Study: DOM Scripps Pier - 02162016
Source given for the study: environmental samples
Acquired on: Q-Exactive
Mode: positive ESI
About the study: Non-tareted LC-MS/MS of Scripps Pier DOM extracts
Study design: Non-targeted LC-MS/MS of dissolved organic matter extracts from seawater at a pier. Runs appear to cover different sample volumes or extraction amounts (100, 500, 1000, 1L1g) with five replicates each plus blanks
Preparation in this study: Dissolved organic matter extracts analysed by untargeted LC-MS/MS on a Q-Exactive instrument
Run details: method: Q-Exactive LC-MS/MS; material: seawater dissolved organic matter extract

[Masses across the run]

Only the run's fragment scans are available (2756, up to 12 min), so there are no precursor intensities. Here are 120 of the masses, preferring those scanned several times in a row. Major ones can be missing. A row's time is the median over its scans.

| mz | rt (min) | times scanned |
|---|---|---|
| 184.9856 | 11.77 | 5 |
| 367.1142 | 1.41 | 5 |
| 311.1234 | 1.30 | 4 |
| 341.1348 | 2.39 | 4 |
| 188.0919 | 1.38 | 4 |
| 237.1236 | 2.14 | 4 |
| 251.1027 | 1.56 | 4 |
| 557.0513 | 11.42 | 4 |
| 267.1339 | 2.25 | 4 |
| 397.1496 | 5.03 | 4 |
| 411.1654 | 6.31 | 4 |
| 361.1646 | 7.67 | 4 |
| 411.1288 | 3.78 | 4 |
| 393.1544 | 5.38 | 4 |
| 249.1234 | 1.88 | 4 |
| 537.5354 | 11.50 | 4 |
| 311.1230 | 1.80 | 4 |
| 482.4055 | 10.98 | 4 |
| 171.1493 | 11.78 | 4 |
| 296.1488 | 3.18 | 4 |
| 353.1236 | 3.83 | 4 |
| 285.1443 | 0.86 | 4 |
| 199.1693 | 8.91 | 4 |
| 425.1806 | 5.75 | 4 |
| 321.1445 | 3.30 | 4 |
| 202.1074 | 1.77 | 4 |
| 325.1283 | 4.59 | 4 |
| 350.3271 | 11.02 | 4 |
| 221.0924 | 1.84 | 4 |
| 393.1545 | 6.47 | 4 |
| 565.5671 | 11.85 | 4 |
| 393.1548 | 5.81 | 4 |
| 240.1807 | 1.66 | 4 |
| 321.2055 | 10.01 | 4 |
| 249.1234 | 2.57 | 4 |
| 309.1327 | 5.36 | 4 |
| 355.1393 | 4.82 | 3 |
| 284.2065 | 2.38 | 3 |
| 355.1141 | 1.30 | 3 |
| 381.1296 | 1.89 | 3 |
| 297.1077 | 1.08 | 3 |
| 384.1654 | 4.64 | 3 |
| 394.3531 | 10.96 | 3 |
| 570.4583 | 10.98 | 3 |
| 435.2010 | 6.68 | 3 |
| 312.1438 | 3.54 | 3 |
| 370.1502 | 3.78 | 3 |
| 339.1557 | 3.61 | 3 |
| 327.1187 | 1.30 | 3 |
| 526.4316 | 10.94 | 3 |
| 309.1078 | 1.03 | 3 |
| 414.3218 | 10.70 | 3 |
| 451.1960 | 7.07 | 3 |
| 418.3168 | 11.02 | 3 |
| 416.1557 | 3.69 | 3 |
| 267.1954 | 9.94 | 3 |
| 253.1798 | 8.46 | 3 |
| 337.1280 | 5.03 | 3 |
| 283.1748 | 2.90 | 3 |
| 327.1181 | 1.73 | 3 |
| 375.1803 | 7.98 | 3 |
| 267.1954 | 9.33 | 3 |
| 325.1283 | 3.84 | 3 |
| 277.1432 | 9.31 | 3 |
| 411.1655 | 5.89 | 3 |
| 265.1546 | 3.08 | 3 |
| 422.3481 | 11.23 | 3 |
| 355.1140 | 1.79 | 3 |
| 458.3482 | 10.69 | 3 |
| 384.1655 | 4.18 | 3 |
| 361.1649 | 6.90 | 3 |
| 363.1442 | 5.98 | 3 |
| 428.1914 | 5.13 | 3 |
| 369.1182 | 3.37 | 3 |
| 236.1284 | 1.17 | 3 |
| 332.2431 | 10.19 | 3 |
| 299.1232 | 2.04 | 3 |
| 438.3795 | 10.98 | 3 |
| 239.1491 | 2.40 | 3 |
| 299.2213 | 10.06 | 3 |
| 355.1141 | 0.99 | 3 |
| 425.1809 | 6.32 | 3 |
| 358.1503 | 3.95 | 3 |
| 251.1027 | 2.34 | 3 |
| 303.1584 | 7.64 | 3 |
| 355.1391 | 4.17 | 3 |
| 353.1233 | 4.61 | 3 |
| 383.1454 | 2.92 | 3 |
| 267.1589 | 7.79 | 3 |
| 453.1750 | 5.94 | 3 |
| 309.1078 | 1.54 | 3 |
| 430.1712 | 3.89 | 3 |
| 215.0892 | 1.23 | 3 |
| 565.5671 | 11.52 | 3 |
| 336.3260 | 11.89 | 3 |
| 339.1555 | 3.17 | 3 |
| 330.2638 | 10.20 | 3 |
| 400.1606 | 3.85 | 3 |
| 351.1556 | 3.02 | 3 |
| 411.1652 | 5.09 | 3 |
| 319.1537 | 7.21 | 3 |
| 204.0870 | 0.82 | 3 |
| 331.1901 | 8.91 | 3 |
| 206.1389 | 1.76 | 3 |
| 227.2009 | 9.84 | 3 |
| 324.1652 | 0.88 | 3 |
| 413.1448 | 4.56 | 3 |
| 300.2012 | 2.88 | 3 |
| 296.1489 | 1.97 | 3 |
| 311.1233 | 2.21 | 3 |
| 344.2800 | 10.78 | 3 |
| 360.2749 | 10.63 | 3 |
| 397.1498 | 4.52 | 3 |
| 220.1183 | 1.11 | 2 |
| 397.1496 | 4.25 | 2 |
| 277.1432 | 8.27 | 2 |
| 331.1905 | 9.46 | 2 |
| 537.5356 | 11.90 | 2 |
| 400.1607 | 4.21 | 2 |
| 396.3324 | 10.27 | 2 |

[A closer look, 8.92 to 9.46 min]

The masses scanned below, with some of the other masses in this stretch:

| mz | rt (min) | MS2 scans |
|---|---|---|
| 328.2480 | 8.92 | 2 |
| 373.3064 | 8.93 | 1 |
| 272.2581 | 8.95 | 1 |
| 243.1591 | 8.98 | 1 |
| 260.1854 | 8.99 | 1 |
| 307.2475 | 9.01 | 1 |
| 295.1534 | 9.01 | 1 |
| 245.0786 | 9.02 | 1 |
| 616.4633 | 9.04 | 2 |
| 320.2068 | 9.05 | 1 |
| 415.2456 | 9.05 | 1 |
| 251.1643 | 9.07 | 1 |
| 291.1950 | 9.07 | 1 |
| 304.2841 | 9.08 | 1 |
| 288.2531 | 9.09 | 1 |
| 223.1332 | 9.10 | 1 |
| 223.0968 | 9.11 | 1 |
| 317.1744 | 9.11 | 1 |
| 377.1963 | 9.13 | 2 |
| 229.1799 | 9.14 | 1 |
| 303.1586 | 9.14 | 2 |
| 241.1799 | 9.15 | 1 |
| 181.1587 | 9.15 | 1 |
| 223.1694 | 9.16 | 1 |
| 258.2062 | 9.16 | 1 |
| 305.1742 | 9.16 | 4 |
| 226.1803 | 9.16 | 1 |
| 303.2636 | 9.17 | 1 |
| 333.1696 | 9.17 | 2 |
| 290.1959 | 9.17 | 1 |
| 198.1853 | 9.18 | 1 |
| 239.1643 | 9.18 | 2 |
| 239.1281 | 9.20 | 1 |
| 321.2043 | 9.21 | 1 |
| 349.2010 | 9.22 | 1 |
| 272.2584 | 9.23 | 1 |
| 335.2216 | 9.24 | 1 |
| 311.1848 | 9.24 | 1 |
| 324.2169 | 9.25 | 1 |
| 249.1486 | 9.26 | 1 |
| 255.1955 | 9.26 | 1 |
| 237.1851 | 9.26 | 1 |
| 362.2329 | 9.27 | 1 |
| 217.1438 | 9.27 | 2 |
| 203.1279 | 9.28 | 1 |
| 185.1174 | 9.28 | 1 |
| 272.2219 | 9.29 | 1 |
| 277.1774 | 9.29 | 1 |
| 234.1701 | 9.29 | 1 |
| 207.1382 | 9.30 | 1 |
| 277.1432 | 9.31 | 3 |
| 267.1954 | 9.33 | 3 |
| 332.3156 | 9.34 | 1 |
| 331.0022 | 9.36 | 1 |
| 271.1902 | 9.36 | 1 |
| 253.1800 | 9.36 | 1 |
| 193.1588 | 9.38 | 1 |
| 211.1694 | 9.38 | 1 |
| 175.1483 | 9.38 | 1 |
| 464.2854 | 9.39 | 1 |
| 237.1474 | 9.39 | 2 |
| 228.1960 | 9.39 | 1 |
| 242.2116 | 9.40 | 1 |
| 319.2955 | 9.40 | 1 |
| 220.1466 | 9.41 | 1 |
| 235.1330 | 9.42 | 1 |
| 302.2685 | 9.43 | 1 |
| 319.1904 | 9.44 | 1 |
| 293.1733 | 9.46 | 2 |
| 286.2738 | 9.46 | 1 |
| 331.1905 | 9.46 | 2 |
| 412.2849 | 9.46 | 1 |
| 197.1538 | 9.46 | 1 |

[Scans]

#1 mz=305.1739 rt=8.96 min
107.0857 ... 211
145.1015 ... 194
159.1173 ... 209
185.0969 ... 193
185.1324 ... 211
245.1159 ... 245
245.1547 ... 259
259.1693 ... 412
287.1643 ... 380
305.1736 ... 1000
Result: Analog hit: parthenolide | C=C1C(=O)OC2C1CCC(C)=CCCC1(C)OC21 | [M+H]+ | delta +56.0262 | +C3H4O. Formula C18H24O4, [M+H]+. Treat the relationship as a lead only.
Peaks:
- m/z 305.1736 C18H25O4+ precursor
- m/z 287.1643 C18H23O3+ (loss of H2O)
- m/z 259.1693 C17H23O2+ (loss of CH2O2)
- m/z 245.1547 C16H21O2+ (loss of C2H4O2)
- m/z 185.1324 C14H17+ (loss of C4H8O4)
- m/z 185.0969 C13H13O+ (loss of C5H12O3)
- m/z 159.1173 C12H15+ (loss of C6H10O4)
- m/z 145.1015 C11H13+ (loss of C7H12O4)
- m/z 107.0857 C8H11+ (loss of C10H14O4)

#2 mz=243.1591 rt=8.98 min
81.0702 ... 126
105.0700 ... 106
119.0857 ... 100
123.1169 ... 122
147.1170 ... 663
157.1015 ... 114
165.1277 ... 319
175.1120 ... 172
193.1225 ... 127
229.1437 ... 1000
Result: A weak lead: FA 12:2;O2 methyl ester, C13H22O4, [M+H]+. Estimated probability 0.55.
Peaks:
- m/z 229.1437 C12H21O4+ (loss of CH2)
- m/z 193.1225 C12H17O2+
- m/z 175.1120 C12H15O+
- m/z 165.1277 C11H17O+ (loss of C2H6O3)
- m/z 157.1015 C12H13+
- m/z 147.1170 C11H15+
- m/z 123.1169 C9H15+ (loss of C4H8O4)
- m/z 119.0857 C9H11+
- m/z 105.0700 C8H9+
- m/z 81.0702 C6H9+ (loss of C7H14O4)

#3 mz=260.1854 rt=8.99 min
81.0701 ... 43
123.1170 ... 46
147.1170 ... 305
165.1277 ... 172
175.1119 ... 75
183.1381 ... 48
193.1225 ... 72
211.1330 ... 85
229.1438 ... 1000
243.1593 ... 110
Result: Elutes with scan 2, and the two masses fit one molecule, C13H22O4, as [M+H]+ there and [M+NH4]+ here. The ion is then C13H26NO4+.
Peaks:
- m/z 243.1593 C13H23O4+ (loss of NH3)
- m/z 229.1438 C12H21O4+ (loss of CH5N)
- m/z 211.1330 C12H19O3+
- m/z 193.1225 C12H17O2+
- m/z 183.1381 C11H19O2+ (loss of C2H7NO2)
- m/z 175.1119 C12H15O+
- m/z 165.1277 C11H17O+
- m/z 147.1170 C11H15+
- m/z 123.1170 C9H15+ (loss of C4H11NO4)
- m/z 81.0701 C6H9+ (loss of C7H17NO4)

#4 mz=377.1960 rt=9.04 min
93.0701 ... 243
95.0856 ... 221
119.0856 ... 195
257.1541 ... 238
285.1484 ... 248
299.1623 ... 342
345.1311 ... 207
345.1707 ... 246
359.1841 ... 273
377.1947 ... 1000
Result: C21H29O6+; most likely C21H28O6 as [M+H]+. No structure assigned. Estimated probability 0.83. Likely class: Prenol lipids.
Ranked candidates for C21H28O6 [M+H]+:
- picrasin B, COC1=C(C)C2CC(=O)OC3CC4C(C)CC(O)C(=O)C4(C)C(C1=O)C32C, p=0.17
- 12alpha-Hydroxy-13,18-dehydroparain, C=C1C(O)C(O)C2C3(C)C(=O)C(OC)=CC(C)C3CC3OC(=O)CC1C32C, p=0.06
- none of these, p=0.77
Peaks:
- m/z 377.1947 C21H29O6+ precursor
- m/z 345.1707 C20H25O5+ (loss of CH4O)
- m/z 285.1484 C18H21O3+ (loss of C3H8O3)
- m/z 257.1541 C17H21O2+ (loss of C4H8O4)
- m/z 119.0856 C9H11+
- m/z 95.0856 C7H11+
- m/z 93.0701 C7H9+

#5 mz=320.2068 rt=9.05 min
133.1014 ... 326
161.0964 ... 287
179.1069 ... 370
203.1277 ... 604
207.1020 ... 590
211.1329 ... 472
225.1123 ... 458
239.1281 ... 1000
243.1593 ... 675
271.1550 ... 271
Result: C15H30NO6+; most likely C15H26O6 as [M+NH4]+. No structure assigned. Estimated probability 0.99.
Peaks:
- m/z 271.1550 C14H23O5+
- m/z 243.1593 C13H23O4+ (loss of C2H7NO2)
- m/z 239.1281 C13H19O4+
- m/z 225.1123 C12H17O4+
- m/z 211.1329 C12H19O3+
- m/z 207.1020 C12H15O3+
- m/z 203.1277 C10H19O4+ (loss of C5H11NO2)
- m/z 161.0964 C11H13O+
- m/z 133.1014 C10H13+

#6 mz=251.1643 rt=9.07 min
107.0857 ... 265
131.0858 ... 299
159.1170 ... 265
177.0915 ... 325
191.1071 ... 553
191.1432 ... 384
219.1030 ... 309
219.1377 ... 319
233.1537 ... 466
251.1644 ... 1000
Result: C15H23O3+; most likely C15H22O3 as [M+H]+. No structure assigned. Estimated probability 0.86.
Peaks:
- m/z 251.1644 C15H23O3+ precursor
- m/z 233.1537 C15H21O2+ (loss of H2O)
- m/z 219.1377 C14H19O2+ (loss of CH4O)
- m/z 191.1432 C13H19O+ (loss of C2H4O2)
- m/z 191.1071 C12H15O2+ (loss of C3H8O)
- m/z 177.0915 C11H13O2+ (loss of C4H10O)
- m/z 159.1170 C12H15+ (loss of C3H8O3)
- m/z 131.0858 C10H11+ (loss of C5H12O3)
- m/z 107.0857 C8H11+ (loss of C7H12O3)

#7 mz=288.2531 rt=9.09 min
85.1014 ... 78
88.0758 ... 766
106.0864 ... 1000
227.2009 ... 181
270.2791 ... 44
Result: Lauryl diethanolamide, CCCCCCCCCCCC(=O)N(CCO)CCO or a close isomer (C16H33NO3, [M+H]+). Estimated probability 0.99. Likely class: Fatty Acyls.
Ranked candidates for C16H33NO3 [M+H]+:
- Lauryl diethanolamide, CCCCCCCCCCCC(=O)N(CCO)CCO, p=0.11
- none of these, p=0.89
Peaks:
- m/z 227.2009 C14H27O2+ (loss of C2H7NO)
- m/z 106.0864 C4H12NO2+ (loss of C12H22O)
- m/z 88.0758 C4H10NO+
- m/z 85.1014 C6H13+

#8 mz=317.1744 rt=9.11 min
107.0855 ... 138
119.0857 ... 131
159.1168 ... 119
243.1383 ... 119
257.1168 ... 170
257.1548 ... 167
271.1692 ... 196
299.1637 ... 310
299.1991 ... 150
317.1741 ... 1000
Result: The ion is C19H25O4+. Estimated probability 1.00.
Peaks:
- m/z 317.1741 C19H25O4+ precursor
- m/z 299.1637 C19H23O3+ (loss of H2O)
- m/z 271.1692 C18H23O2+ (loss of CH2O2)
- m/z 257.1548 C17H21O2+ (loss of C2H4O2)
- m/z 257.1168 C16H17O3+ (loss of C3H8O)
- m/z 243.1383 C16H19O2+ (loss of C3H6O2)
- m/z 159.1168 C12H15+ (loss of C7H10O4)
- m/z 119.0857 C9H11+ (loss of C10H14O4)
- m/z 107.0855 C8H11+

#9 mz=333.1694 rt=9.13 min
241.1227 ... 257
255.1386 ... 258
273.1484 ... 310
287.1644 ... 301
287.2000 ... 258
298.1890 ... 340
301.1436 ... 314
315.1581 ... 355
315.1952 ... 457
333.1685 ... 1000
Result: The ion is C19H25O5+. Estimated probability 0.95.
Ranked candidates for C19H24O5 [M+H]+:
- Gibberellin A4, C=C1CC23CC1CCC2C12CCC(O)C(C)(C(=O)O1)C2C3C(=O)O, p=0.06
- COC(=O)C1C2C3(C)CCCC2(OC3=O)C2CCC3CC12CC3=O, p=0.04
- none of these, p=0.90
Peaks:
- m/z 333.1685 C19H25O5+ precursor
- m/z 301.1436 C18H21O4+ (loss of CH4O)
- m/z 287.1644 C18H23O3+ (loss of CH2O2)
- m/z 273.1484 C17H21O3+ (loss of C2H4O2)
- m/z 255.1386 C17H19O2+ (loss of C2H6O3)
- m/z 241.1227 C16H17O2+ (loss of C3H8O3)

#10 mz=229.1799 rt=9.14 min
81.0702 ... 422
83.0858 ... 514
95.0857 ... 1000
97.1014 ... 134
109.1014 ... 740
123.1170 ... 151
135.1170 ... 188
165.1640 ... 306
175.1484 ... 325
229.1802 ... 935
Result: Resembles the [M+H-H2O]+ spectrum of Brassylic acid (O=C(O)CCCCCCCCCCCC(=O)O, m/z 227.1642); the precursor differs by +H2. That gives C13H25O3+. Reads as two more hydrogens (a reduced form). The link is tentative.
Peaks:
- m/z 229.1802 C13H25O3+ precursor
- m/z 175.1484 C13H19+ (loss of 3 H2O)
- m/z 165.1640 C12H21+ (loss of CH2O2 + H2O)
- m/z 135.1170 C10H15+
- m/z 123.1170 C9H15+ (loss of C4H10O3)
- m/z 109.1014 C8H13+ (loss of C5H12O3)
- m/z 97.1014 C7H13+ (loss of C6H12O3)
- m/z 95.0857 C7H11+ (loss of C6H14O3)
- m/z 83.0858 C6H11+ (loss of C7H14O3)
- m/z 81.0702 C6H9+ (loss of C7H16O3)

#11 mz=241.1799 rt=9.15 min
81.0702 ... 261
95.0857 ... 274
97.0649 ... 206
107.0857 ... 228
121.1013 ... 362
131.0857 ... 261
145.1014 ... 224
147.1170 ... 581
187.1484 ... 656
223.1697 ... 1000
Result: A weak lead: FA 14:2;O, C14H24O3, [M+H]+. Estimated probability 0.51.
Peaks:
- m/z 223.1697 C14H23O2+ (loss of H2O)
- m/z 187.1484 C14H19+ (loss of 3 H2O)
- m/z 147.1170 C11H15+
- m/z 145.1014 C11H13+
- m/z 131.0857 C10H11+
- m/z 121.1013 C9H13+ (loss of C5H12O3)
- m/z 107.0857 C8H11+ (loss of C6H14O3)
- m/z 97.0649 C6H9O+ (loss of C8H16O2)
- m/z 95.0857 C7H11+ (loss of C7H14O3)
- m/z 81.0702 C6H9+ (loss of C8H16O3)

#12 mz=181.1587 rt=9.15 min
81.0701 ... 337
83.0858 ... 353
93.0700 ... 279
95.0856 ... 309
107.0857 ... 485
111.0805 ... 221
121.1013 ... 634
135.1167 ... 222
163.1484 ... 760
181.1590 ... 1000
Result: The ion is C12H21O+. Estimated probability 1.00.
Peaks:
- m/z 181.1590 C12H21O+ precursor
- m/z 163.1484 C12H19+ (loss of H2O)
- m/z 135.1167 C10H15+ (loss of C2H6O)
- m/z 121.1013 C9H13+ (loss of C3H8O)
- m/z 111.0805 C7H11O+ (loss of C5H10)
- m/z 107.0857 C8H11+ (loss of C4H10O)
- m/z 95.0856 C7H11+ (loss of C5H10O)
- m/z 93.0700 C7H9+ (loss of C5H12O)
- m/z 83.0858 C6H11+ (loss of C6H10O)
- m/z 81.0701 C6H9+ (loss of C6H12O)

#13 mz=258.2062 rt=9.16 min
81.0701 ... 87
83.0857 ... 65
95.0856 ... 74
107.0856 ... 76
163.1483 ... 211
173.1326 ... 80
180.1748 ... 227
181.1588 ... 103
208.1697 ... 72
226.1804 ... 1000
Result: Elutes with scan 11, and together they fit one molecule, C14H24O3, as [M+H]+ there and [M+NH4]+ here. So this ion is probably C14H28NO3+.
Peaks:
- m/z 226.1804 C13H24NO2+ (loss of CH4O)
- m/z 208.1697 C13H22NO+
- m/z 181.1588 C12H21O+ (loss of C2H7NO2)
- m/z 180.1748 C12H22N+ (loss of C2H6O3)
- m/z 173.1326 C13H17+
- m/z 163.1483 C12H19+
- m/z 107.0856 C8H11+
- m/z 95.0856 C7H11+ (loss of C7H17NO3)
- m/z 83.0857 C6H11+ (loss of C8H17NO3)
- m/z 81.0701 C6H9+ (loss of C8H19NO3)

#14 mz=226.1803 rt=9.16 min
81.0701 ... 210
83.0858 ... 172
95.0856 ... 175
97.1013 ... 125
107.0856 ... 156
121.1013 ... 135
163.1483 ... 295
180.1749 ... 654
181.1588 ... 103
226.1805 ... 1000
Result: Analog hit: Brassylic acid | O=C(O)CCCCCCCCCCCC(=O)O | [M+H-H2O]+ | delta -0.9840 | +HN -O. That gives C13H24NO2+. Reads as O replaced by NH (such as acid to amide). Treat the relationship as a lead only.
Peaks:
- m/z 226.1805 C13H24NO2+ precursor
- m/z 181.1588 C12H21O+ (loss of CH3NO)
- m/z 180.1749 C12H22N+ (loss of CH2O2)
- m/z 163.1483 C12H19+ (loss of CH5NO2)
- m/z 121.1013 C9H13+ (loss of C4H11NO2)
- m/z 107.0856 C8H11+ (loss of C5H13NO2)
- m/z 97.1013 C7H13+ (loss of C6H11NO2)
- m/z 95.0856 C7H11+ (loss of C6H13NO2)
- m/z 83.0858 C6H11+ (loss of C7H13NO2)
- m/z 81.0701 C6H9+ (loss of C7H15NO2)

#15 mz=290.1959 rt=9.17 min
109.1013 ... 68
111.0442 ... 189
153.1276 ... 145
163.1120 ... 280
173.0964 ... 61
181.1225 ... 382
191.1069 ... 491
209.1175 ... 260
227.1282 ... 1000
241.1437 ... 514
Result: Level 3: related to the [M+NH4]+ ion of 4-Oxododecanedioic acid, O=C(O)CCCCCCCC(=O)CCC(=O)O, with +C2H4 (+28.0313 Da). Likely C14H24O5, observed as [M+NH4]+. The link is tentative.
Peaks:
- m/z 227.1282 C12H19O4+
- m/z 209.1175 C12H17O3+
- m/z 191.1069 C12H15O2+
- m/z 181.1225 C11H17O2+
- m/z 173.0964 C12H13O+
- m/z 163.1120 C11H15O+
- m/z 153.1276 C10H17O+ (loss of C4H11NO4)
- m/z 111.0442 C6H7O2+
- m/z 109.1013 C8H13+ (loss of C6H15NO5)

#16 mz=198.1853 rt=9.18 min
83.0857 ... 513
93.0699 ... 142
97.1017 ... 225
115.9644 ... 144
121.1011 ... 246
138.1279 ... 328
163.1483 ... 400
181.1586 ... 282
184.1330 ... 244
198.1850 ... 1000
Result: The ion is C12H24NO+. Estimated probability 1.00.
Peaks:
- m/z 198.1850 C12H24NO+ precursor
- m/z 181.1586 C12H21O+ (loss of NH3)
- m/z 163.1483 C12H19+ (loss of H2O + NH3)
- m/z 138.1279 C9H16N+ (loss of C3H8O)
- m/z 121.1011 C9H13+
- m/z 97.1017 C7H13+ (loss of C5H11NO)
- m/z 93.0699 C7H9+
- m/z 83.0857 C6H11+ (loss of C6H13NO)

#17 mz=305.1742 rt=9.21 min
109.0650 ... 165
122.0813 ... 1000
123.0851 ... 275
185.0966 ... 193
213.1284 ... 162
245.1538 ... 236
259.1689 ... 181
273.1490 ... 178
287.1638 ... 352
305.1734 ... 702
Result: Ion formula probably C18H25O4+. This scan alone may not settle the call. Estimated probability 0.89.
Peaks:
- m/z 305.1734 C18H25O4+ precursor
- m/z 287.1638 C18H23O3+ (loss of H2O)
- m/z 273.1490 C17H21O3+ (loss of CH4O)
- m/z 259.1689 C17H23O2+ (loss of CH2O2)
- m/z 245.1538 C16H21O2+ (loss of C2H4O2)
- m/z 213.1284 C15H17O+ (loss of C3H8O3)
- m/z 185.0966 C13H13O+ (loss of C5H12O3)
- m/z 109.0650 C7H9O+ (loss of C11H16O3)

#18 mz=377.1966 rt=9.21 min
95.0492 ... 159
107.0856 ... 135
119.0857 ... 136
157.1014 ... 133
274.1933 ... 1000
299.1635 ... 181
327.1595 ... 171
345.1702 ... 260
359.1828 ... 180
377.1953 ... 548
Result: C21H29O6+; most likely C21H28O6 as [M+H]+. No structure assigned. Estimated probability 0.81. Likely class: Prenol lipids.
Peaks:
- m/z 377.1953 C21H29O6+ precursor
- m/z 345.1702 C20H25O5+ (loss of CH4O)
- m/z 327.1595 C20H23O4+
- m/z 299.1635 C19H23O3+ (loss of C2H6O3)
- m/z 274.1933 C18H26O2+•
- m/z 157.1014 C12H13+
- m/z 119.0857 C9H11+
- m/z 107.0856 C8H11+
- m/z 95.0492 C6H7O+

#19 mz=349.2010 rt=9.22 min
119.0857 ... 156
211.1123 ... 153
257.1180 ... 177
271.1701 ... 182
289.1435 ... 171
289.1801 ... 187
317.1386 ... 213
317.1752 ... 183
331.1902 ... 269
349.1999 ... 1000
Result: C20H29O5+; most likely C20H28O5 as [M+H]+. No structure assigned. Estimated probability 0.76.
Peaks:
- m/z 349.1999 C20H29O5+ precursor
- m/z 331.1902 C20H27O4+ (loss of H2O)
- m/z 317.1752 C19H25O4+ (loss of CH4O)
- m/z 289.1801 C18H25O3+ (loss of C2H4O2)
- m/z 289.1435 C17H21O4+ (loss of C3H8O)
- m/z 271.1701 C18H23O2+ (loss of C2H6O3)
- m/z 119.0857 C9H11+

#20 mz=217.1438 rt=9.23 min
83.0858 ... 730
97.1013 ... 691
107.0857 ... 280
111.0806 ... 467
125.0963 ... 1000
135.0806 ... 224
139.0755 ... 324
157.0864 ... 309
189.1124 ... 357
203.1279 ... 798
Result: [M+H]+ of C11H20O4; best candidate, uncertain: Dimethyl azelate, COC(=O)CCCCCCCC(=O)OC. Estimated probability 0.69. Likely class: Fatty Acyls.
Ranked candidates for C11H20O4 [M+H]+:
- Dimethyl azelate, COC(=O)CCCCCCCC(=O)OC, p=0.69
- 10-Methoxy-10-oxodecanoic acid, COC(=O)CCCCCCCCC(=O)O, p=0.04
- none of these, p=0.27
Peaks:
- m/z 203.1279 C10H19O4+ (loss of CH2)
- m/z 189.1124 C9H17O4+ (loss of C2H4)
- m/z 157.0864 C8H13O3+ (loss of C3H8O)
- m/z 139.0755 C8H11O2+
- m/z 135.0806 C9H11O+
- m/z 125.0963 C8H13O+ (loss of C3H8O3)
- m/z 111.0806 C7H11O+ (loss of C4H10O3)
- m/z 107.0857 C8H11+
- m/z 97.1013 C7H13+ (loss of C4H8O4)
- m/z 83.0858 C6H11+ (loss of C5H10O4)

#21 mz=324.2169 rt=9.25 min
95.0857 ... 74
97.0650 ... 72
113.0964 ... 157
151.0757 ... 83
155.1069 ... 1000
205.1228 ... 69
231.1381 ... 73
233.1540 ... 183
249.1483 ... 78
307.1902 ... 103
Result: The ion is C18H30NO4+. Estimated probability 1.00.
Peaks:
- m/z 307.1902 C18H27O4+ (loss of NH3)
- m/z 249.1483 C15H21O3+ (loss of C3H9NO)
- m/z 233.1540 C15H21O2+ (loss of C3H9NO2)
- m/z 231.1381 C15H19O2+
- m/z 205.1228 C13H17O2+ (loss of C5H13NO2)
- m/z 155.1069 C9H15O2+ (loss of C9H15NO2)
- m/z 151.0757 C9H11O2+ (loss of C9H19NO2)
- m/z 113.0964 C7H13O+
- m/z 97.0650 C6H9O+
- m/z 95.0857 C7H11+

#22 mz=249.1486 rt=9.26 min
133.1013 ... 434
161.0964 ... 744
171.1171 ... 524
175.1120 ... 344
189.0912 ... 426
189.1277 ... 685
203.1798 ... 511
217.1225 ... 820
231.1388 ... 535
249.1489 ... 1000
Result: The ion is C15H21O3+. Estimated probability 1.00.
Peaks:
- m/z 249.1489 C15H21O3+ precursor
- m/z 231.1388 C15H19O2+ (loss of H2O)
- m/z 217.1225 C14H17O2+ (loss of CH4O)
- m/z 189.1277 C13H17O+ (loss of C2H4O2)
- m/z 189.0912 C12H13O2+ (loss of C3H8O)
- m/z 175.1120 C12H15O+ (loss of C3H6O2)
- m/z 171.1171 C13H15+ (loss of C2H6O3)
- m/z 161.0964 C11H13O+ (loss of C4H8O2)
- m/z 133.1013 C10H13+ (loss of C5H8O3)

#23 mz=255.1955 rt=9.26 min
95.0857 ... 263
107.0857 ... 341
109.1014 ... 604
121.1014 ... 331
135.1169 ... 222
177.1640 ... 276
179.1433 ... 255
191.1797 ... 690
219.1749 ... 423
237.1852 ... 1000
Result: The ion is C15H27O3+. Estimated probability 1.00.
Peaks:
- m/z 237.1852 C15H25O2+ (loss of H2O)
- m/z 219.1749 C15H23O+ (loss of 2 H2O)
- m/z 191.1797 C14H23+ (loss of CH2O2 + H2O)
- m/z 179.1433 C12H19O+ (loss of C3H8O2)
- m/z 177.1640 C13H21+ (loss of C2H6O3)
- m/z 135.1169 C10H15+ (loss of C5H12O3)
- m/z 121.1014 C9H13+ (loss of C6H14O3)
- m/z 109.1014 C8H13+ (loss of C7H14O3)
- m/z 107.0857 C8H11+ (loss of C7H16O3)
- m/z 95.0857 C7H11+ (loss of C8H16O3)

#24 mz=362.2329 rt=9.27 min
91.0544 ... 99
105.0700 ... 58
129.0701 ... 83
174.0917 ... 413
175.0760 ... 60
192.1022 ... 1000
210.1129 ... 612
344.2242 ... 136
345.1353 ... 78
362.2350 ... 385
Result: The ion is C21H32NO4+. Estimated probability 0.99.
Peaks:
- m/z 362.2350 C21H32NO4+ precursor
- m/z 210.1129 C11H16NO3+ (loss of C10H16O)
- m/z 192.1022 C11H14NO2+ (loss of C10H18O2)
- m/z 175.0760 C11H11O2+ (loss of C10H21NO2)
- m/z 174.0917 C11H12NO+ (loss of C10H20O3)
- m/z 129.0701 C10H9+
- m/z 105.0700 C8H9+
- m/z 91.0544 C7H7+

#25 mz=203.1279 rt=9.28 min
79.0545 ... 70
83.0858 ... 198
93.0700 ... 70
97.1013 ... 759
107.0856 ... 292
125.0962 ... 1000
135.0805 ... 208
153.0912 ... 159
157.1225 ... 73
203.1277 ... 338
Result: The ion is C10H19O4+. Possibly formed in the source. Estimated probability 1.00.
Peaks:
- m/z 203.1277 C10H19O4+ precursor
- m/z 157.1225 C9H17O2+ (loss of CH2O2)
- m/z 153.0912 C9H13O2+
- m/z 135.0805 C9H11O+
- m/z 125.0962 C8H13O+ (loss of C2H6O3)
- m/z 107.0856 C8H11+
- m/z 97.1013 C7H13+ (loss of C3H6O4)
- m/z 93.0700 C7H9+
- m/z 83.0858 C6H11+ (loss of C4H8O4)
- m/z 79.0545 C6H7+

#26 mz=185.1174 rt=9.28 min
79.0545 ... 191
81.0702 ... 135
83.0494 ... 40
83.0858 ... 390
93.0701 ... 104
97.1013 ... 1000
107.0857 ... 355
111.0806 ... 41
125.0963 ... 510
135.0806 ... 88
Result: The ion is C10H17O3+. Estimated probability 1.00.
Peaks:
- m/z 135.0806 C9H11O+
- m/z 125.0963 C8H13O+ (loss of C2H4O2)
- m/z 111.0806 C7H11O+ (loss of C3H6O2)
- m/z 107.0857 C8H11+ (loss of C2H6O3)
- m/z 97.1013 C7H13+ (loss of C3H4O3)
- m/z 93.0701 C7H9+ (loss of C3H8O3)
- m/z 83.0858 C6H11+ (loss of C4H6O3)
- m/z 83.0494 C5H7O+ (loss of C5H10O2)
- m/z 81.0702 C6H9+ (loss of C4H8O3)
- m/z 79.0545 C6H7+ (loss of C4H10O3)

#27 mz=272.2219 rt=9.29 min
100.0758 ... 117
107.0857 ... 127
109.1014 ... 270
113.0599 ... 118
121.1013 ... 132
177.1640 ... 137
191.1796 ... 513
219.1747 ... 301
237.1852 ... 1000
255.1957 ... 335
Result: The ion is C15H30NO3+. Estimated probability 1.00.
Peaks:
- m/z 255.1957 C15H27O3+ (loss of NH3)
- m/z 237.1852 C15H25O2+ (loss of H2O + NH3)
- m/z 219.1747 C15H23O+ (loss of 2 H2O + NH3)
- m/z 191.1796 C14H23+
- m/z 177.1640 C13H21+
- m/z 121.1013 C9H13+
- m/z 113.0599 C6H9O2+ (loss of C9H21NO)
- m/z 109.1014 C8H13+ (loss of C7H17NO3)
- m/z 107.0857 C8H11+

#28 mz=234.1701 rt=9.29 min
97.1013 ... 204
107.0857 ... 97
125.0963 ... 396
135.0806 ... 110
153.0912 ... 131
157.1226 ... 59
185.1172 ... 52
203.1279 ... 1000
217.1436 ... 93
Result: Comes out with scan 20, and together they fit one molecule, C11H20O4, as [M+H]+ there and [M+NH4]+ here. The ion is then C11H24NO4+.
Peaks:
- m/z 217.1436 C11H21O4+ (loss of NH3)
- m/z 203.1279 C10H19O4+ (loss of CH5N)
- m/z 185.1172 C10H17O3+
- m/z 157.1226 C9H17O2+ (loss of C2H7NO2)
- m/z 153.0912 C9H13O2+
- m/z 135.0806 C9H11O+
- m/z 125.0963 C8H13O+
- m/z 107.0857 C8H11+
- m/z 97.1013 C7H13+ (loss of C4H11NO4)

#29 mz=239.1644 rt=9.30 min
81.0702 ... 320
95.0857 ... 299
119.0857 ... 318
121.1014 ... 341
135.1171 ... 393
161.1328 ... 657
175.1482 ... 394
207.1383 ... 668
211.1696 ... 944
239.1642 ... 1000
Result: The ion is C14H23O3+. Estimated probability 1.00.
Peaks:
- m/z 239.1642 C14H23O3+ precursor
- m/z 211.1696 C13H23O2+ (loss of CO)
- m/z 207.1383 C13H19O2+ (loss of CH4O)
- m/z 175.1482 C13H19+ (loss of CH2O2 + H2O)
- m/z 161.1328 C12H17+ (loss of C2H6O3)
- m/z 135.1171 C10H15+ (loss of C4H8O3)
- m/z 121.1014 C9H13+ (loss of C5H10O3)
- m/z 119.0857 C9H11+ (loss of C5H12O3)
- m/z 95.0857 C7H11+ (loss of C7H12O3)
- m/z 81.0702 C6H9+ (loss of C8H14O3)

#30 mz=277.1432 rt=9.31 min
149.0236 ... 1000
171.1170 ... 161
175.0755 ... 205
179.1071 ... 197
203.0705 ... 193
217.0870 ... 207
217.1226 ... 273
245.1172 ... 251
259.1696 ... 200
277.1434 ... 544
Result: The ion is C16H21O4+. Estimated probability 0.98.
Peaks:
- m/z 277.1434 C16H21O4+ precursor
- m/z 245.1172 C15H17O3+ (loss of CH4O)
- m/z 217.1226 C14H17O2+ (loss of C2H4O2)
- m/z 217.0870 C13H13O3+ (loss of C3H8O)
- m/z 203.0705 C12H11O3+ (loss of C4H10O)
- m/z 179.1071 C11H15O2+ (loss of C5H6O2)
- m/z 175.0755 C11H11O2+ (loss of C5H10O2)
- m/z 171.1170 C13H15+ (loss of C3H6O4)
- m/z 149.0236 C8H5O3+ (loss of C8H16O)

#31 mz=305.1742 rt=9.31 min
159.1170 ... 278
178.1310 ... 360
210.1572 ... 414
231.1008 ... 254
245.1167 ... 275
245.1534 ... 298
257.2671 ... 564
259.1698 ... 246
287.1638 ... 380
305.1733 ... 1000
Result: Mass differences fit H2O to 287.1638, CH2O2 to 259.1698, C2H4O2 to 245.1534, C6H10O4 to 159.1170. Low-mass fragments fit 159.1170 C12H15+.

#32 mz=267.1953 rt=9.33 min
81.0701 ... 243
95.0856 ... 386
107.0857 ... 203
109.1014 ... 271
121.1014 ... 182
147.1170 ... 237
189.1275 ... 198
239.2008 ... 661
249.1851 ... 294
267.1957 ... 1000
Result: The ion is C16H27O3+. Estimated probability 0.99.
Peaks:
- m/z 267.1957 C16H27O3+ precursor
- m/z 249.1851 C16H25O2+ (loss of H2O)
- m/z 239.2008 C15H27O2+ (loss of CO)
- m/z 189.1275 C13H17O+
- m/z 147.1170 C11H15+ (loss of C5H12O3)
- m/z 121.1014 C9H13+ (loss of C7H14O3)
- m/z 109.1014 C8H13+ (loss of C8H14O3)
- m/z 107.0857 C8H11+ (loss of C8H16O3)
- m/z 95.0856 C7H11+ (loss of C9H16O3)
- m/z 81.0701 C6H9+ (loss of C10H18O3)

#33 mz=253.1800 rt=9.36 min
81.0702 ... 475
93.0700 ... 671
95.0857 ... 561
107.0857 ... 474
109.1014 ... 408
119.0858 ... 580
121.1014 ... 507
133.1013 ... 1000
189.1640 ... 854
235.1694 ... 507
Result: The ion is C15H25O3+. Estimated probability 1.00.
Peaks:
- m/z 235.1694 C15H23O2+ (loss of H2O)
- m/z 189.1640 C14H21+ (loss of CH2O2 + H2O)
- m/z 133.1013 C10H13+ (loss of C5H12O3)
- m/z 121.1014 C9H13+ (loss of C6H12O3)
- m/z 119.0858 C9H11+ (loss of C6H14O3)
- m/z 109.1014 C8H13+ (loss of C7H12O3)
- m/z 107.0857 C8H11+ (loss of C7H14O3)
- m/z 95.0857 C7H11+ (loss of C8H14O3)
- m/z 93.0700 C7H9+ (loss of C8H16O3)
- m/z 81.0702 C6H9+ (loss of C9H16O3)

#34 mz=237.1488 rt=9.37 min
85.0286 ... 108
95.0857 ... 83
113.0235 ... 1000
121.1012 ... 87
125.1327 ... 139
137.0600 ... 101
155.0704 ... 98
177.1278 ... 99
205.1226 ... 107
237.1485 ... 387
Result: The ion is C14H21O3+. Estimated probability 1.00.
Peaks:
- m/z 237.1485 C14H21O3+ precursor
- m/z 205.1226 C13H17O2+ (loss of CH4O)
- m/z 177.1278 C12H17O+ (loss of C2H4O2)
- m/z 155.0704 C8H11O3+ (loss of C6H10)
- m/z 137.0600 C8H9O2+ (loss of C6H12O)
- m/z 125.1327 C9H17+ (loss of C5H4O3)
- m/z 121.1012 C9H13+ (loss of C5H8O3)
- m/z 113.0235 C5H5O3+ (loss of C9H16)
- m/z 95.0857 C7H11+ (loss of C7H10O3)
- m/z 85.0286 C4H5O2+ (loss of C10H16O)

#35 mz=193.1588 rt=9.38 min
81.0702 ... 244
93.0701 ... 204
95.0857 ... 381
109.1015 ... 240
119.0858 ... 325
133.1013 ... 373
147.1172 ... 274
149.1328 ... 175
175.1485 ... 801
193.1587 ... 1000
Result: The ion is C13H21O+. Possibly formed in the source. Estimated probability 1.00.
Peaks:
- m/z 193.1587 C13H21O+ precursor
- m/z 175.1485 C13H19+ (loss of H2O)
- m/z 149.1328 C11H17+ (loss of C2H4O)
- m/z 147.1172 C11H15+ (loss of C2H6O)
- m/z 133.1013 C10H13+ (loss of C3H8O)
- m/z 119.0858 C9H11+ (loss of C4H10O)
- m/z 109.1015 C8H13+ (loss of C5H8O)
- m/z 95.0857 C7H11+ (loss of C6H10O)
- m/z 93.0701 C7H9+ (loss of C6H12O)
- m/z 81.0702 C6H9+ (loss of C7H12O)

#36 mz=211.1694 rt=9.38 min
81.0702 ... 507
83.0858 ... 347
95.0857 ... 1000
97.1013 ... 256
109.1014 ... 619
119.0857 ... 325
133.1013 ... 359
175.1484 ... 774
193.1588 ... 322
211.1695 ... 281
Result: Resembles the [M+H-H2O]+ spectrum of 3-hydroxylauric acid (CCCCCCCCCC(O)CC(=O)O, m/z 199.1693); the precursor differs by +C. Ion formula C13H23O2+. The formula is firmer than the structure.
Peaks:
- m/z 211.1695 C13H23O2+ precursor
- m/z 193.1588 C13H21O+ (loss of H2O)
- m/z 175.1484 C13H19+ (loss of 2 H2O)
- m/z 133.1013 C10H13+
- m/z 109.1014 C8H13+ (loss of C5H10O2)
- m/z 97.1013 C7H13+ (loss of C6H10O2)
- m/z 95.0857 C7H11+ (loss of C6H12O2)
- m/z 83.0858 C6H11+ (loss of C7H12O2)
- m/z 81.0702 C6H9+ (loss of C7H14O2)

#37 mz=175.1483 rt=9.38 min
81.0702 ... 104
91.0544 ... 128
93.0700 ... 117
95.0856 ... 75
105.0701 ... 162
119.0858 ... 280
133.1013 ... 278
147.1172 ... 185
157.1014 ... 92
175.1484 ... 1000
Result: The ion is C13H19+. Estimated probability 1.00.
Ranked candidates for C13H20O [M+H-H2O]+:
- 2,5,5-trimethyl-1,3,6,7-tetrahydronaphthalen-2-ol, CC1(O)CC=C2C(=CCCC2(C)C)C1, p=0.12
- CC1=CC2=CC(O)CC(C)(C)C2CC1 (in silico), p=0.03
- none of these, p=0.85
Peaks:
- m/z 175.1484 C13H19+ precursor
- m/z 147.1172 C11H15+ (loss of C2H4)
- m/z 133.1013 C10H13+ (loss of C3H6)
- m/z 119.0858 C9H11+ (loss of C4H8)
- m/z 105.0701 C8H9+ (loss of C5H10)
- m/z 95.0856 C7H11+ (loss of C6H8)
- m/z 93.0700 C7H9+ (loss of C6H10)
- m/z 91.0544 C7H7+ (loss of C6H12)
- m/z 81.0702 C6H9+ (loss of C7H10)

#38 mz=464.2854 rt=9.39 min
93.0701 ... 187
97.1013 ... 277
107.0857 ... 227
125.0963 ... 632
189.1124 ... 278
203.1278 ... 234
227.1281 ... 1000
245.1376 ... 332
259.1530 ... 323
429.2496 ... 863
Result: C22H42NO9+; most likely C22H38O9 as [M+NH4]+. No structure assigned. Estimated probability 0.96.
Ranked candidates for C22H38O9 [M+NH4]+:
- COC(=O)CCCCCCCC(=O)OCC(O)COC(=O)CCCCCCCC(=O)O (in silico), p=0.05
- COC(=O)CCCCCCCC(=O)OC(CO)COC(=O)CCCCCCCC(=O)O (in silico), p=0.04
- COC(=O)CCCCCCCC(=O)OCC(CO)OC(=O)CCCCCCCC(=O)O (in silico), p=0.04
- none of these, p=0.87
Peaks:
- m/z 429.2496 C22H37O8+ (loss of H2O + NH3)
- m/z 227.1281 C12H19O4+
- m/z 203.1278 C10H19O4+
- m/z 189.1124 C9H17O4+
- m/z 125.0963 C8H13O+
- m/z 107.0857 C8H11+
- m/z 97.1013 C7H13+
- m/z 93.0701 C7H9+

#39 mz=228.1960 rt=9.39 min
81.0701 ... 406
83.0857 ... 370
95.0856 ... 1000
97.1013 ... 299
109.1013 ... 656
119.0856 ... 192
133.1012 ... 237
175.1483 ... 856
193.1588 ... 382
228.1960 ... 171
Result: The ion is C13H26NO2+. Estimated probability 1.00. Likely class: Fatty Acyls.
Peaks:
- m/z 228.1960 C13H26NO2+ precursor
- m/z 193.1588 C13H21O+ (loss of H2O + NH3)
- m/z 175.1483 C13H19+ (loss of 2 H2O + NH3)
- m/z 133.1012 C10H13+
- m/z 119.0856 C9H11+
- m/z 109.1013 C8H13+ (loss of C5H13NO2)
- m/z 97.1013 C7H13+ (loss of C6H13NO2)
- m/z 95.0856 C7H11+ (loss of C6H15NO2)
- m/z 83.0857 C6H11+ (loss of C7H15NO2)
- m/z 81.0701 C6H9+ (loss of C7H17NO2)

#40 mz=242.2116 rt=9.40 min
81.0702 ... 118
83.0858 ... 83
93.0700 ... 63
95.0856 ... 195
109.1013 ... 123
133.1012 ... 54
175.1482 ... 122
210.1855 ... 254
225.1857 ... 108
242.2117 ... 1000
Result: The ion is C14H28NO2+. Estimated probability 1.00.
Peaks:
- m/z 242.2117 C14H28NO2+ precursor
- m/z 225.1857 C14H25O2+ (loss of NH3)
- m/z 210.1855 C13H24NO+ (loss of CH4O)
- m/z 175.1482 C13H19+
- m/z 133.1012 C10H13+
- m/z 109.1013 C8H13+ (loss of C6H15NO2)
- m/z 95.0856 C7H11+ (loss of C7H17NO2)
- m/z 93.0700 C7H9+
- m/z 83.0858 C6H11+ (loss of C8H17NO2)
- m/z 81.0702 C6H9+ (loss of C8H19NO2)

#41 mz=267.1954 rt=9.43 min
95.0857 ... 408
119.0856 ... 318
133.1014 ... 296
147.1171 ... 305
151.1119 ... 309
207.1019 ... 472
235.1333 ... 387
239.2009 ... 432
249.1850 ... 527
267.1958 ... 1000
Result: The ion is C16H27O3+. Estimated probability 1.00.
Peaks:
- m/z 267.1958 C16H27O3+ precursor
- m/z 249.1850 C16H25O2+ (loss of H2O)
- m/z 239.2009 C15H27O2+ (loss of CO)
- m/z 151.1119 C10H15O+ (loss of C6H12O2)
- m/z 147.1171 C11H15+ (loss of C5H12O3)
- m/z 133.1014 C10H13+ (loss of C6H14O3)
- m/z 119.0856 C9H11+ (loss of C7H16O3)
- m/z 95.0857 C7H11+ (loss of C9H16O3)

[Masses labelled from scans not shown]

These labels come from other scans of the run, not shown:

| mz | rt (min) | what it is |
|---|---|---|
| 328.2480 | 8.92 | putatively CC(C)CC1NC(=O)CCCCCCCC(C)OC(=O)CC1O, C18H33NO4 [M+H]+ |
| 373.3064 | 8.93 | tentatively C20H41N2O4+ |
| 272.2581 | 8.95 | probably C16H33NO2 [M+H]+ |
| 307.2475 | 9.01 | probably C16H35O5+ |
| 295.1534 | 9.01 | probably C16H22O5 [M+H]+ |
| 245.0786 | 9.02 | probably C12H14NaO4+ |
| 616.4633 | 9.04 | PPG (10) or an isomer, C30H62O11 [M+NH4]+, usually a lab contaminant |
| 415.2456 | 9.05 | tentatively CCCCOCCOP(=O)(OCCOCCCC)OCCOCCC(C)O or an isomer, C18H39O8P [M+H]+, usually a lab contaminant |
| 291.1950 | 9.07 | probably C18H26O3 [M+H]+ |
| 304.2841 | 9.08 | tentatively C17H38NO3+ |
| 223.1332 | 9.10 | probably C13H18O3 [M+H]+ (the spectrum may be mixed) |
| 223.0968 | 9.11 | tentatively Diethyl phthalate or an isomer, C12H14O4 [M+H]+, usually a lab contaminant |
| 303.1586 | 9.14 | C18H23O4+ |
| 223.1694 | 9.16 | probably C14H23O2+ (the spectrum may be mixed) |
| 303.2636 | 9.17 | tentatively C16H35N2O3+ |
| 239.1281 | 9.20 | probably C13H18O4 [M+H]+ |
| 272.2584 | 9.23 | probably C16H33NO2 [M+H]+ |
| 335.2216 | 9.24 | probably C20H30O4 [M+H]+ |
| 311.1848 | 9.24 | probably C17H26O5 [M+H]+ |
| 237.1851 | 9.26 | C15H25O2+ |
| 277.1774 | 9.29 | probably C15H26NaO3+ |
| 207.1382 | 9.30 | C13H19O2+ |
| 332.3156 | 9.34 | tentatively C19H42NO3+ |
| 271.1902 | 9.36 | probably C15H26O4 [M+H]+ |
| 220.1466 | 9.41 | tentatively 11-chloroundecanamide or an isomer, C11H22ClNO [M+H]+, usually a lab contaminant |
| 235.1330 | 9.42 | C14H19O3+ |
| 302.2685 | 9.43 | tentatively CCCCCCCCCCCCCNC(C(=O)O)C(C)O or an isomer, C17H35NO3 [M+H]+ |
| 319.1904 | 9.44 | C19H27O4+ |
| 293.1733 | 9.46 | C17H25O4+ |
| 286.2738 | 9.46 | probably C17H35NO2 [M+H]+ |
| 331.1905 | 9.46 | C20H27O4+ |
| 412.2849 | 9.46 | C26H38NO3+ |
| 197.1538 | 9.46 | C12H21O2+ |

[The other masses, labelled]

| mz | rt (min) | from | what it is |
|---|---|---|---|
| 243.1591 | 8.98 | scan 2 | tentatively FA 12:2;O2 methyl ester, C13H22O4 [M+H]+ |
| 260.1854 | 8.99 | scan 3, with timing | probably [M+NH4]+ of the molecule that gives 243.1591 (tentatively FA 12:2;O2 methyl ester) |
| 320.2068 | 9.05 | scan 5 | probably C15H26O6 [M+NH4]+ |
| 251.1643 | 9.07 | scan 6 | probably C15H22O3 [M+H]+ |
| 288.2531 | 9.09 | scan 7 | Lauryl diethanolamide or an isomer, C16H33NO3 [M+H]+, usually a lab contaminant |
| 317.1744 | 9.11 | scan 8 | C19H25O4+ |
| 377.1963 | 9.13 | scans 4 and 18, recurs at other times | probably C21H28O6 [M+H]+ (perhaps background, or a peak's tail) |
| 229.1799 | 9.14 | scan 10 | C13H25O3+ |
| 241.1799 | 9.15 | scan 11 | tentatively FA 14:2;O, C14H24O3 [M+H]+ |
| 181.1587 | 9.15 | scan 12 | C12H21O+ |
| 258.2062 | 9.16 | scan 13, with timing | probably [M+NH4]+ of the molecule that gives 241.1799 (tentatively FA 14:2;O) |
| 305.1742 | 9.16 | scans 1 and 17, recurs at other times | probably C18H24O4 [M+H]+ (perhaps background, or a peak's tail) |
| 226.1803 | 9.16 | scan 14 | C13H24NO2+ |
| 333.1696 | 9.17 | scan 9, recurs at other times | C19H25O5+ (perhaps background, or a peak's tail) |
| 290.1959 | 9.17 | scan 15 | probably C14H24O5 [M+NH4]+ |
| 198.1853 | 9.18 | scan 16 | C12H24NO+ |
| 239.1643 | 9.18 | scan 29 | C14H23O3+ |
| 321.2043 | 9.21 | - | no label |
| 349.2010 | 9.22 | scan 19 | probably C20H28O5 [M+H]+ |
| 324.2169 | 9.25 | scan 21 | C18H30NO4+ |
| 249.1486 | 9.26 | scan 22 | C15H21O3+ |
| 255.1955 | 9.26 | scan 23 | C15H27O3+ |
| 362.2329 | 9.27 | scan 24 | C21H32NO4+ |
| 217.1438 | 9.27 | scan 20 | tentatively Dimethyl azelate, C11H20O4 [M+H]+ |
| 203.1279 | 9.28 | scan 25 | C10H19O4+ |
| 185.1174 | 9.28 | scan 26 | C10H17O3+ |
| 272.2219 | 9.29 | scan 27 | C15H30NO3+ |
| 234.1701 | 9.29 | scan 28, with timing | probably [M+NH4]+ of the molecule that gives 217.1438 (tentatively Dimethyl azelate) |
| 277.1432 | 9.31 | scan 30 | C16H21O4+ |
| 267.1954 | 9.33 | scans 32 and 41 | C16H27O3+ |
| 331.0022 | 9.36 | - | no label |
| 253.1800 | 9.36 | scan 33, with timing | probably [M+H-H2O]+ of the molecule that gives 271.1902 (C15H26O4) |
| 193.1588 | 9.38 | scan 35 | C13H21O+ |
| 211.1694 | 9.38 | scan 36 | C13H23O2+ |
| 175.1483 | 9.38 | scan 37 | C13H19+ |
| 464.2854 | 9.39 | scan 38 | probably C22H38O9 [M+NH4]+ |
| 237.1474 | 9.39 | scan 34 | C14H21O3+ |
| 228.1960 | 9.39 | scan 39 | C13H26NO2+ |
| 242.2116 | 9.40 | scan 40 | C14H28NO2+ |
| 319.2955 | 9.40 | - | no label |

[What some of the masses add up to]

- At 8.98 min, 2 masses probably come from one molecule, tentatively FA 12:2;O2 methyl ester (C13H22O4): 243.1591 [M+H]+ and 260.1854 [M+NH4]+.
- At 9.15 min, 2 masses probably come from one molecule, tentatively FA 14:2;O (C14H24O3): 241.1799 [M+H]+ and 258.2062 [M+NH4]+.
- At 9.27 min, 2 masses probably come from one molecule, tentatively Dimethyl azelate (C11H20O4): 217.1438 [M+H]+ and 234.1701 [M+NH4]+.
- At 9.36 min, 2 masses probably come from one molecule, C15H26O4: 271.1902 [M+H]+ and 253.1800 [M+H-H2O]+.